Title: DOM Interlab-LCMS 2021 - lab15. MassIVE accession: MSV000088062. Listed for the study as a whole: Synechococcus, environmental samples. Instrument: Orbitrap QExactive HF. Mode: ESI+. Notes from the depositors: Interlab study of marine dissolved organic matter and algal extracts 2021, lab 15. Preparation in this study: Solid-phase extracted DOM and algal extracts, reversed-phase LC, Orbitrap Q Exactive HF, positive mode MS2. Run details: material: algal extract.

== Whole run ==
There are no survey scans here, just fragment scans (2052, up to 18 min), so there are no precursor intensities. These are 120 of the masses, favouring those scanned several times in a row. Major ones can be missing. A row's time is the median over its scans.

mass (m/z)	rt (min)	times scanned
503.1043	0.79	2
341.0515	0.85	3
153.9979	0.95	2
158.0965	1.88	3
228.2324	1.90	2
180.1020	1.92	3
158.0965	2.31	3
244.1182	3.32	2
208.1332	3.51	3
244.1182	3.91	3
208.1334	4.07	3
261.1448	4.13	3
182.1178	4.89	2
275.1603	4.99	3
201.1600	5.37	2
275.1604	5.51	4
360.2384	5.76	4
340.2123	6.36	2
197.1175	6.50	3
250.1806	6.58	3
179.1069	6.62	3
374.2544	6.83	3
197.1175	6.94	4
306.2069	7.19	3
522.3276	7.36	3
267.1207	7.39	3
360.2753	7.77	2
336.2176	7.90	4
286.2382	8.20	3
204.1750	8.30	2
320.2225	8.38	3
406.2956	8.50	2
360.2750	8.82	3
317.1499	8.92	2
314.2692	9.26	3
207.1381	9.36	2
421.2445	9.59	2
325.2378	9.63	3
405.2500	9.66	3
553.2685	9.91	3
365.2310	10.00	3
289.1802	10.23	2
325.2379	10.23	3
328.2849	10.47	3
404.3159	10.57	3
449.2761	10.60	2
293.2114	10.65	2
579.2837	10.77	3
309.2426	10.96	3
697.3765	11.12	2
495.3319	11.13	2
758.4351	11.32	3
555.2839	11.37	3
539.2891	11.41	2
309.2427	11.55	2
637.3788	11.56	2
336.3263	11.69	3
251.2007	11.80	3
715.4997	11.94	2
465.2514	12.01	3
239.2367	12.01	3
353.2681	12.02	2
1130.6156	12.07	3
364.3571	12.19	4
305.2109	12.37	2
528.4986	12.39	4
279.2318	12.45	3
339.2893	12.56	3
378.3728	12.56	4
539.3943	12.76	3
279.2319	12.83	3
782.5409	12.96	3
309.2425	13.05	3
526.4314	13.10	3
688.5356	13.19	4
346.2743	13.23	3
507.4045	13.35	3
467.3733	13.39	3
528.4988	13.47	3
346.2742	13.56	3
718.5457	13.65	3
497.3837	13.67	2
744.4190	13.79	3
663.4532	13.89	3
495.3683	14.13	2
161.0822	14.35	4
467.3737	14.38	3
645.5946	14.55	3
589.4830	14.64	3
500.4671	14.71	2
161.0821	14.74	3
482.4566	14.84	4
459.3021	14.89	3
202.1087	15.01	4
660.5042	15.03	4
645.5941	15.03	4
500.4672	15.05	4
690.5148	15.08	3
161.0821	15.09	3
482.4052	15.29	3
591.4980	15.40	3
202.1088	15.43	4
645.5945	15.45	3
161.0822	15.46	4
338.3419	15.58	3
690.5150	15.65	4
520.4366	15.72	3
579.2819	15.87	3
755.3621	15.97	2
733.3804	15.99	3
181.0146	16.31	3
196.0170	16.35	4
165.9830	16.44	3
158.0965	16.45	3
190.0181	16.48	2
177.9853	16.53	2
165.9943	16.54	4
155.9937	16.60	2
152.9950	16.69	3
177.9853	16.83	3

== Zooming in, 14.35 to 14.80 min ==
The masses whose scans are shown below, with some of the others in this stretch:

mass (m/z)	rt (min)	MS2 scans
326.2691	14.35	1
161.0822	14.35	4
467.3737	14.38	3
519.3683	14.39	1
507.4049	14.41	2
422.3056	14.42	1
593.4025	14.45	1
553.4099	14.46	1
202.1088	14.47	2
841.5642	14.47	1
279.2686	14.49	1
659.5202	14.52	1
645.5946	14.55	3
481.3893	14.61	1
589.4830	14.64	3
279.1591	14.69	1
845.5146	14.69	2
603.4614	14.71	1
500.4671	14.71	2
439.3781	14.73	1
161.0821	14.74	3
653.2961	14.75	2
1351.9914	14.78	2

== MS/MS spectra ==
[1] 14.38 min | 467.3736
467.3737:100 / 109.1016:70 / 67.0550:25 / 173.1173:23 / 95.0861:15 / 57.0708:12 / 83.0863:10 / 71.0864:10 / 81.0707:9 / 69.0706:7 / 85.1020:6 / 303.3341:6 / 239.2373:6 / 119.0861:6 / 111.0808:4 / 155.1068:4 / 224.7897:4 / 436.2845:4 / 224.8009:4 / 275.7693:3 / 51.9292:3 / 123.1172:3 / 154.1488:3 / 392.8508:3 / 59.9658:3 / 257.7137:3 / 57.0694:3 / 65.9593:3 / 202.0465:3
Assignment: Best ion formula, uncertain: C28H51O5+. (p = 0.81).
Annotated peaks: m/z 467.3737 C28H51O5+ precursor; m/z 239.2373 C16H31O+; m/z 173.1173 C9H17O3+; m/z 155.1068 C9H15O2+; m/z 123.1172 C9H15+; m/z 119.0861 C9H11+; m/z 111.0808 C7H11O+; m/z 109.1016 C8H13+; m/z 95.0861 C7H11+; m/z 85.1020 C6H13+; m/z 83.0863 C6H11+; m/z 81.0707 C6H9+; m/z 71.0864 C5H11+; m/z 69.0706 C5H9+; m/z 67.0550 C5H7+; m/z 57.0708 C4H9+; m/z 57.0694 C4H9+

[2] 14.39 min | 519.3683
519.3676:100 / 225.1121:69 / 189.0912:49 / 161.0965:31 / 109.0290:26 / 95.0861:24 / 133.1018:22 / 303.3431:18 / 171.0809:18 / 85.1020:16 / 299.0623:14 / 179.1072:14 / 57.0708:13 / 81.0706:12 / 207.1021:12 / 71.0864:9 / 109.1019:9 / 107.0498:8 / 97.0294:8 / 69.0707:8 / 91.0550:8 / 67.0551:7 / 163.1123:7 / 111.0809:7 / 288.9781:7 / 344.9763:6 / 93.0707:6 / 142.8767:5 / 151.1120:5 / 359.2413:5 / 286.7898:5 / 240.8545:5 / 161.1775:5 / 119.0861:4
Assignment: Best ion formula, uncertain: C31H51O6+. (p = 0.85).
Annotated peaks: m/z 519.3676 C31H51O6+ precursor; m/z 225.1121 C12H17O4+; m/z 207.1021 C12H15O3+; m/z 189.0912 C12H13O2+; m/z 179.1072 C11H15O2+; m/z 171.0809 C12H11O+; m/z 163.1123 C11H15O+; m/z 161.0965 C11H13O+; m/z 151.1120 C10H15O+; m/z 133.1018 C10H13+; m/z 119.0861 C9H11+; m/z 111.0809 C7H11O+; m/z 109.1019 C8H13+; m/z 109.0290 C6H5O2+; m/z 107.0498 C7H7O+; m/z 97.0294 C5H5O2+; m/z 95.0861 C7H11+; m/z 93.0707 C7H9+; m/z 91.0550 C7H7+; m/z 85.1020 C6H13+; m/z 81.0706 C6H9+; m/z 71.0864 C5H11+; m/z 69.0707 C5H9+; m/z 67.0551 C5H7+; m/z 57.0708 C4H9+

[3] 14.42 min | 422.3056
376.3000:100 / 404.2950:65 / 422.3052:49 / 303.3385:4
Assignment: The ion is C28H40NO2+. (p = 0.98). Likely class: Prenol lipids.
Annotated peaks: m/z 422.3052 C28H40NO2+ precursor; m/z 404.2950 C28H38NO+ (H2O lost); m/z 376.3000 C27H38N+ (CH2O2 lost)

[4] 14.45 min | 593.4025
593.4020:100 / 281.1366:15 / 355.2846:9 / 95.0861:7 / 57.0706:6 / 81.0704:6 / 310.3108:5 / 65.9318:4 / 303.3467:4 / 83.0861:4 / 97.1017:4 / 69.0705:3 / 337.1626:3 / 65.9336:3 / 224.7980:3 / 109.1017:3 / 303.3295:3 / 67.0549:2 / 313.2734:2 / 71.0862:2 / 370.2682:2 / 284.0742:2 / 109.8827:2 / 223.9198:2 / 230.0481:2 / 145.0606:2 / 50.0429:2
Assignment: Best ion formula, uncertain: C32H58NaO8+. (p = 0.61).
Annotated peaks: m/z 593.4020 C32H58NaO8+ precursor; m/z 355.2846 C21H39O4+; m/z 337.1626 C16H26NaO6+; m/z 281.1366 C13H22NaO5+; m/z 109.1017 C8H13+; m/z 97.1017 C7H13+; m/z 95.0861 C7H11+; m/z 83.0861 C6H11+; m/z 81.0704 C6H9+; m/z 71.0862 C5H11+; m/z 69.0705 C5H9+; m/z 67.0549 C5H7+; m/z 57.0706 C4H9+

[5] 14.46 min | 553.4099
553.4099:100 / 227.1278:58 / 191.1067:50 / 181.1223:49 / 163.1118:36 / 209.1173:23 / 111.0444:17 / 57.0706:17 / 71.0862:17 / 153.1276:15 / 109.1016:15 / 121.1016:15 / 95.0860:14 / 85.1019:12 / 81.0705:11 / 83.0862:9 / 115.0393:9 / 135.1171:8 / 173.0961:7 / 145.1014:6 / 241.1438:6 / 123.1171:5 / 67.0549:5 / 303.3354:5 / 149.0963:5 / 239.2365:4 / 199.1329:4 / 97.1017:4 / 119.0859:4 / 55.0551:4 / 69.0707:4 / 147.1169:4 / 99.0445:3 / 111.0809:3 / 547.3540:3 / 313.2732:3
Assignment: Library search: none. Candidate ion formulas, none certain: C32H57O7+ 0.88. The first would be C32H56O7 as [M+H]+. Under C32H57O7+: fragment formulas: 241.1438 C13H21O4+, 227.1278 C12H19O4+, 209.1173 C12H17O3+, 199.1329 C11H19O3+, 191.1067 C12H15O2+, 181.1223 C11H17O2+, 173.0961 C12H13O+, 163.1118 C11H15O+, 153.1276 C10H17O+, 149.0963 C10H13O+, 147.1169 C11H15+, 145.1014 C11H13+, 135.1171 C10H15+, 123.1171 C9H15+, 121.1016 C9H13+, 119.0859 C9H11+, 115.0393 C5H7O3+, 111.0809 C7H11O+, 111.0444 C6H7O2+, 109.1016 C8H13+, 99.0445 C5H7O2+, 97.1017 C7H13+, 95.0860 C7H11+, 85.1019 C6H13+, 83.0862 C6H11+, 81.0705 C6H9+, 71.0862 C5H11+, 69.0707 C5H9+, 67.0549 C5H7+, 57.0706 C4H9+, 55.0551 C4H7+.

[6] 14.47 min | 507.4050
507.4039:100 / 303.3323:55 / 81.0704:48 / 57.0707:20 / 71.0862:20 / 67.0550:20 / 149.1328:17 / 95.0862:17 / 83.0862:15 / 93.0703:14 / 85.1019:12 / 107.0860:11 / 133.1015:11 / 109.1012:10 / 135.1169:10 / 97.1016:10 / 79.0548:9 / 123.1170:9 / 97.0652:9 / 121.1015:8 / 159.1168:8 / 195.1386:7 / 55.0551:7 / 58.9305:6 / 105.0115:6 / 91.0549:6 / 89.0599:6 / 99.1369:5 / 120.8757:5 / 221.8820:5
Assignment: The ion is C31H55O5+. (p = 0.91).
Annotated peaks: m/z 507.4039 C31H55O5+ precursor; m/z 195.1386 C12H19O2+; m/z 159.1168 C12H15+; m/z 149.1328 C11H17+; m/z 135.1169 C10H15+; m/z 133.1015 C10H13+; m/z 123.1170 C9H15+; m/z 121.1015 C9H13+; m/z 109.1012 C8H13+; m/z 107.0860 C8H11+; m/z 97.1016 C7H13+; m/z 97.0652 C6H9O+; m/z 95.0862 C7H11+; m/z 93.0703 C7H9+; m/z 91.0549 C7H7+; m/z 85.1019 C6H13+; m/z 83.0862 C6H11+; m/z 81.0704 C6H9+; m/z 79.0548 C6H7+; m/z 71.0862 C5H11+; m/z 67.0550 C5H7+; m/z 57.0707 C4H9+; m/z 55.0551 C4H7+

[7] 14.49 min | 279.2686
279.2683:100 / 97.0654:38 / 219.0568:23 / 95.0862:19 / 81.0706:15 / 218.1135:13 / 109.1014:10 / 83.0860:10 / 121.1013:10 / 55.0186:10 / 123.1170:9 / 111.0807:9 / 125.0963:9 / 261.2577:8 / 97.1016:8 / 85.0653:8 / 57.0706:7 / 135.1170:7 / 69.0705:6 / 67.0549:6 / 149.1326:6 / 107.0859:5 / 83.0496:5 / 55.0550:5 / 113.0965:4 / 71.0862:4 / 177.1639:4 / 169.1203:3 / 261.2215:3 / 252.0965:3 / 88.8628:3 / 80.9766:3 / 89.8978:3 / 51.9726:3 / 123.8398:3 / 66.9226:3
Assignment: The ion is C19H35O+. (p = 1.00).
Annotated peaks: m/z 279.2683 C19H35O+ precursor; m/z 261.2577 C19H33+ (H2O lost); m/z 177.1639 C13H21+ (C6H14O lost); m/z 149.1326 C11H17+ (C8H18O lost); m/z 135.1170 C10H15+ (C9H20O lost); m/z 125.0963 C8H13O+ (C11H22 lost); m/z 123.1170 C9H15+ (C10H20O lost); m/z 121.1013 C9H13+ (C10H22O lost); m/z 113.0965 C7H13O+ (C12H22 lost); m/z 111.0807 C7H11O+ (C12H24 lost); m/z 109.1014 C8H13+ (C11H22O lost); m/z 107.0859 C8H11+ (C11H24O lost); m/z 97.1016 C7H13+ (C12H22O lost); m/z 97.0654 C6H9O+ (C13H26 lost); m/z 95.0862 C7H11+ (C12H24O lost); m/z 85.0653 C5H9O+ (C14H26 lost); m/z 83.0860 C6H11+ (C13H24O lost); m/z 83.0496 C5H7O+ (C14H28 lost); m/z 81.0706 C6H9+ (C13H26O lost); m/z 71.0862 C5H11+; m/z 69.0705 C5H9+; m/z 67.0549 C5H7+; m/z 57.0706 C4H9+; m/z 55.0550 C4H7+; m/z 55.0186 C3H3O+

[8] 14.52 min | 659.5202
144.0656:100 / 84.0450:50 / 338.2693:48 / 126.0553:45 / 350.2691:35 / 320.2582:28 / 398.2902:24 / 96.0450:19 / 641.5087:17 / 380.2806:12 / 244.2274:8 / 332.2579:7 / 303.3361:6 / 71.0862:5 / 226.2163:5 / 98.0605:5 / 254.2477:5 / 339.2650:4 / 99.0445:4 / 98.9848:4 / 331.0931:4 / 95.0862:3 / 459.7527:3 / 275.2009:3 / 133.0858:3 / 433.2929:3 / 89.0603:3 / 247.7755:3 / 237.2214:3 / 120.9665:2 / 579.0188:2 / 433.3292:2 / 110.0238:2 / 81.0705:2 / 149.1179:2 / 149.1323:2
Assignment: C36H71N2O8+; most likely C36H70N2O8 as [M+H]+. No structure assigned. (p = 0.83).
Annotated peaks: m/z 398.2902 C22H40NO5+; m/z 350.2691 C21H36NO3+; m/z 339.2650 C19H35N2O3+; m/z 338.2693 C20H36NO3+; m/z 320.2582 C20H34NO2+; m/z 254.2477 C16H32NO+; m/z 244.2274 C14H30NO2+; m/z 226.2163 C14H28NO+; m/z 144.0656 C6H10NO3+; m/z 126.0553 C6H8NO2+; m/z 99.0445 C5H7O2+; m/z 98.0605 C5H8NO+; m/z 96.0450 C5H6NO+; m/z 84.0450 C4H6NO+; m/z 71.0862 C5H11+

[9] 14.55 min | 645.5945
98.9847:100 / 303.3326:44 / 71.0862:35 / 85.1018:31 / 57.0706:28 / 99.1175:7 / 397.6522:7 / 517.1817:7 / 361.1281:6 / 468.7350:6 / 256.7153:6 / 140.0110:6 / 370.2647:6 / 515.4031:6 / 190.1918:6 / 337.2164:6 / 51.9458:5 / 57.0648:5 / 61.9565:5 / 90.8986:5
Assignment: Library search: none. No formula scored well. Fragments with one fitting formula: 99.1175 C7H15+, 85.1018 C6H13+, 71.0862 C5H11+, 57.0706 C4H9+.

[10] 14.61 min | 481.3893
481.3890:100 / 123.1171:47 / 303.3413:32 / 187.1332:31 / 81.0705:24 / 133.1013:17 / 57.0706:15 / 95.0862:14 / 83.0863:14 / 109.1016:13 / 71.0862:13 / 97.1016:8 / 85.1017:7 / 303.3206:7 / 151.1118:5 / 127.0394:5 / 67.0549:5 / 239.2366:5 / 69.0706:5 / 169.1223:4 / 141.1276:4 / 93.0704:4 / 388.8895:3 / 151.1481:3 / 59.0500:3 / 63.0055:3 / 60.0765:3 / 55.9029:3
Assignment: Best ion formula, uncertain: C29H53O5+. (p = 0.63).
Annotated peaks: m/z 481.3890 C29H53O5+ precursor; m/z 187.1332 C10H19O3+; m/z 169.1223 C10H17O2+; m/z 151.1481 C11H19+; m/z 151.1118 C10H15O+; m/z 141.1276 C9H17O+; m/z 133.1013 C10H13+; m/z 127.0394 C6H7O3+; m/z 123.1171 C9H15+; m/z 109.1016 C8H13+; m/z 97.1016 C7H13+; m/z 95.0862 C7H11+; m/z 93.0704 C7H9+; m/z 85.1017 C6H13+; m/z 83.0863 C6H11+; m/z 81.0705 C6H9+; m/z 71.0862 C5H11+; m/z 69.0706 C5H9+; m/z 67.0549 C5H7+; m/z 59.0500 C3H7O+; m/z 57.0706 C4H9+

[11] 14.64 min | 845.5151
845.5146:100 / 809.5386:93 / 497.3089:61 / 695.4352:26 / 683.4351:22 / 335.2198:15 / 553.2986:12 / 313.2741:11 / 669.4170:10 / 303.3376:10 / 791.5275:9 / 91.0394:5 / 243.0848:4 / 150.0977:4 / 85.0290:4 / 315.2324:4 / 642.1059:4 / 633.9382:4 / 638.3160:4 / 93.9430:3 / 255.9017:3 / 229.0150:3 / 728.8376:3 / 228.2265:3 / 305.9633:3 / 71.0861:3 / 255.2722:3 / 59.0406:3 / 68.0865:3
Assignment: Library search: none. No formula scored well. Losses from the precursor: HCl to 809.5386. Fragments with one fitting formula: 91.0394 C3H7O3+.

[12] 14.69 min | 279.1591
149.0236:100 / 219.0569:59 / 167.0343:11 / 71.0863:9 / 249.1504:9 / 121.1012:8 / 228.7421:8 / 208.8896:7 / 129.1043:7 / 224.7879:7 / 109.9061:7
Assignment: C16H23O4+; most likely C16H22O4 as [M+H]+. No structure assigned. (p = 0.98).
Annotated peaks: m/z 167.0343 C8H7O4+ (C8H16 lost); m/z 149.0236 C8H5O3+ (C8H18O lost); m/z 121.1012 C9H13+ (C7H10O4 lost); m/z 71.0863 C5H11+
Chance of each structure for C16H22O4 [M+H]+: Octyl hydrogen phthalate, CCCCCCCCOC(=O)c1ccccc1C(=O)O: 0.43; MEHP, CCCCC(CC)COC(=O)c1ccccc1C(=O)O: 0.05; Diisobutyl phthalate, CC(C)COC(=O)c1ccccc1C(=O)OCC(C)C: 0.04; 1-O-pentyl 2-O-propan-2-yl benzene-1,2-dicarboxylate, CCCCCOC(=O)c1ccccc1C(=O)OC(C)C: 0.04; something else: 0.44

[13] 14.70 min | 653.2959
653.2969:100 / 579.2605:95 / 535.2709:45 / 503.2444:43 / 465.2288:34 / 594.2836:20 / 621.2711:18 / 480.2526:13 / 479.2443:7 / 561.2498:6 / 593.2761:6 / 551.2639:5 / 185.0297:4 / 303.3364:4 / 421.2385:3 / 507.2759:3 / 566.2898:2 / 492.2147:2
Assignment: C37H41N4O7+; most likely C37H40N4O7 as [M+H]+. No structure assigned. (p = 0.96).
Annotated peaks: m/z 653.2969 C37H41N4O7+ precursor; m/z 621.2711 C36H37N4O6+ (CH4O lost); m/z 594.2836 C35H38N4O5+•; m/z 593.2761 C35H37N4O5+ (C2H4O2 lost); m/z 579.2605 C34H35N4O5+ (C3H6O2 lost); m/z 561.2498 C34H33N4O4+ (C3H8O3 lost)
Chance of each structure for C37H40N4O7 [M+H]+: C=Cc1c(C)c2cc3nc(c4c5nc(cc6[nH]c(cc1[nH]2)c(C)c6CC)C(C)=C5C(=O)OC4(OC)C(=O)OC)C(CCC(=O)OC)C3C: 0.30; C=Cc1c2[nH]c(c1C)C=C1N=C(C(=C(O)C(=O)OC)C3=NC(=CC4=NC(=C2)C(C)=C4CC)C(C)=C3C(=O)OC)C(CCC(=O)OC)C1C: 0.24; CCC1=C(C=O)c2cc3[nH]c(cc4nc(c5c6[nH]c(cc1n2)c(C)c6C(=O)C5(OC)C(=O)OC)C(CCC(=O)OC)C4C)c(C)c3CC (in silico): 0.03; something else: 0.43

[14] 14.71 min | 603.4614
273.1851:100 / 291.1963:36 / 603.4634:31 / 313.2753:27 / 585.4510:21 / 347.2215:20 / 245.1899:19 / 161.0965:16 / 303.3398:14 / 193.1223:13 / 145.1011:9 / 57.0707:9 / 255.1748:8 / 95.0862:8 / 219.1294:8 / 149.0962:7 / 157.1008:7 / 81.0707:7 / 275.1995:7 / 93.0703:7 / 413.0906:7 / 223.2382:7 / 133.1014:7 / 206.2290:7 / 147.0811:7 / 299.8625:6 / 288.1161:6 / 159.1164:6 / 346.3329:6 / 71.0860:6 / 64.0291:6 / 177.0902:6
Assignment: Best ion formula, uncertain: C37H63O6+. (p = 0.82).
Annotated peaks: m/z 603.4634 C37H63O6+ precursor; m/z 585.4510 C37H61O5+ (H2O lost); m/z 347.2215 C21H31O4+; m/z 313.2753 C19H37O3+; m/z 291.1963 C18H27O3+; m/z 273.1851 C18H25O2+; m/z 255.1748 C18H23O+; m/z 245.1899 C17H25O+; m/z 193.1223 C12H17O2+; m/z 161.0965 C11H13O+; m/z 159.1164 C12H15+; m/z 157.1008 C12H13+; m/z 149.0962 C10H13O+; m/z 147.0811 C10H11O+; m/z 145.1011 C11H13+; m/z 133.1014 C10H13+; m/z 95.0862 C7H11+; m/z 93.0703 C7H9+; m/z 81.0707 C6H9+; m/z 71.0860 C5H11+; m/z 57.0707 C4H9+

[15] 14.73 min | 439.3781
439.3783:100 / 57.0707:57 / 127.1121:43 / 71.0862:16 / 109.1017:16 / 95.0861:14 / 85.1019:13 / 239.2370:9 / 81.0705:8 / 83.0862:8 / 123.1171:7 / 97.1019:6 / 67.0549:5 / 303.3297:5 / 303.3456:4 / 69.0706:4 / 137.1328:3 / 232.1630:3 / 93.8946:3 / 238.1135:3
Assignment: Best ion formula, uncertain: C27H51O4+.
Annotated peaks: m/z 439.3783 C27H51O4+ precursor; m/z 239.2370 C16H31O+; m/z 137.1328 C10H17+; m/z 127.1121 C8H15O+; m/z 123.1171 C9H15+; m/z 109.1017 C8H13+; m/z 97.1019 C7H13+; m/z 95.0861 C7H11+; m/z 85.1019 C6H13+; m/z 83.0862 C6H11+; m/z 81.0705 C6H9+; m/z 71.0862 C5H11+; m/z 69.0706 C5H9+; m/z 67.0549 C5H7+; m/z 57.0707 C4H9+

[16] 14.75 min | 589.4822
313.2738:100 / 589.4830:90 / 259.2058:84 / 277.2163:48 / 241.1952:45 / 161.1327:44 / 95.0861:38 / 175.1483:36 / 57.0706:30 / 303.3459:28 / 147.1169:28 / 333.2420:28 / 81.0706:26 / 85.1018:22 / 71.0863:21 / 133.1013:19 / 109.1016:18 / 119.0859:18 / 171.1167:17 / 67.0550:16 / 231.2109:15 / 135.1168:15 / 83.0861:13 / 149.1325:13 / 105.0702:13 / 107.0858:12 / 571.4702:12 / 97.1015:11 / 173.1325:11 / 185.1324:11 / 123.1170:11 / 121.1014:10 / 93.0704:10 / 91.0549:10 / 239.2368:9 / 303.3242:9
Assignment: C37H65O5+; most likely C37H64O5 as [M+H]+. No structure assigned. (p = 0.91). Likely class: Glycerolipids.
Annotated peaks: m/z 589.4830 C37H65O5+ precursor; m/z 313.2738 C19H37O3+; m/z 277.2163 C18H29O2+; m/z 259.2058 C18H27O+; m/z 241.1952 C18H25+; m/z 239.2368 C16H31O+; m/z 231.2109 C17H27+; m/z 185.1324 C14H17+; m/z 175.1483 C13H19+; m/z 173.1325 C13H17+; m/z 171.1167 C13H15+; m/z 161.1327 C12H17+; m/z 149.1325 C11H17+; m/z 147.1169 C11H15+; m/z 135.1168 C10H15+; m/z 133.1013 C10H13+; m/z 123.1170 C9H15+; m/z 121.1014 C9H13+; m/z 119.0859 C9H11+; m/z 109.1016 C8H13+; m/z 107.0858 C8H11+; m/z 105.0702 C8H9+; m/z 97.1015 C7H13+; m/z 95.0861 C7H11+; m/z 93.0704 C7H9+; m/z 91.0549 C7H7+; m/z 85.1018 C6H13+; m/z 83.0861 C6H11+; m/z 81.0706 C6H9+; m/z 71.0863 C5H11+; m/z 67.0550 C5H7+; m/z 57.0706 C4H9+

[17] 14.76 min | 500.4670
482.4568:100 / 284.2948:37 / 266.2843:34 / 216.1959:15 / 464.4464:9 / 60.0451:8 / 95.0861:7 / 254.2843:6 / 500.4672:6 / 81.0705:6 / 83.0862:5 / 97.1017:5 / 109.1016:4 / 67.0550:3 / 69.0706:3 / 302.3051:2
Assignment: The ion is C30H62NO4+. (p = 1.00). Likely class: Sphingolipids.
Annotated peaks: m/z 500.4672 C30H62NO4+ precursor; m/z 482.4568 C30H60NO3+ (H2O lost); m/z 464.4464 C30H58NO2+ (2 H2O lost); m/z 284.2948 C18H38NO+; m/z 266.2843 C18H36N+; m/z 254.2843 C17H36N+; m/z 216.1959 C12H26NO2+; m/z 97.1017 C7H13+; m/z 95.0861 C7H11+; m/z 83.0862 C6H11+; m/z 81.0705 C6H9+; m/z 60.0451 C2H6NO+

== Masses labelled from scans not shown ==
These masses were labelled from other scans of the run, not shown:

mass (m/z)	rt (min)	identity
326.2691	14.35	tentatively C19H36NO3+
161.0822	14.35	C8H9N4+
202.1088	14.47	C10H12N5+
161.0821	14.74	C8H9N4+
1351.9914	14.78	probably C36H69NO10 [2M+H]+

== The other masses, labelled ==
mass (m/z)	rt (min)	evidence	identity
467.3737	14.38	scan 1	tentatively C28H51O5+
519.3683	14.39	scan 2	tentatively C31H51O6+
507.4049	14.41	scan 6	C31H55O5+
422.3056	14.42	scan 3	C28H40NO2+
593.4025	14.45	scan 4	tentatively C32H58NaO8+
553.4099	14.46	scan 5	no label
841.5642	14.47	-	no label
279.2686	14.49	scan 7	C19H35O+
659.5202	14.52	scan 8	probably C36H70N2O8 [M+H]+
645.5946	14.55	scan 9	no label
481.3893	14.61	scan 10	tentatively C29H53O5+
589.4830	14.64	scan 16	probably C37H64O5 [M+H]+
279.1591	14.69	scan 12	probably C16H22O4 [M+H]+
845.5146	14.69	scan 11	no label
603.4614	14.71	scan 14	tentatively C37H63O6+
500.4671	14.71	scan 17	C30H62NO4+
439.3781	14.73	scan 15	tentatively C27H51O4+
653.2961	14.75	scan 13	probably C37H40N4O7 [M+H]+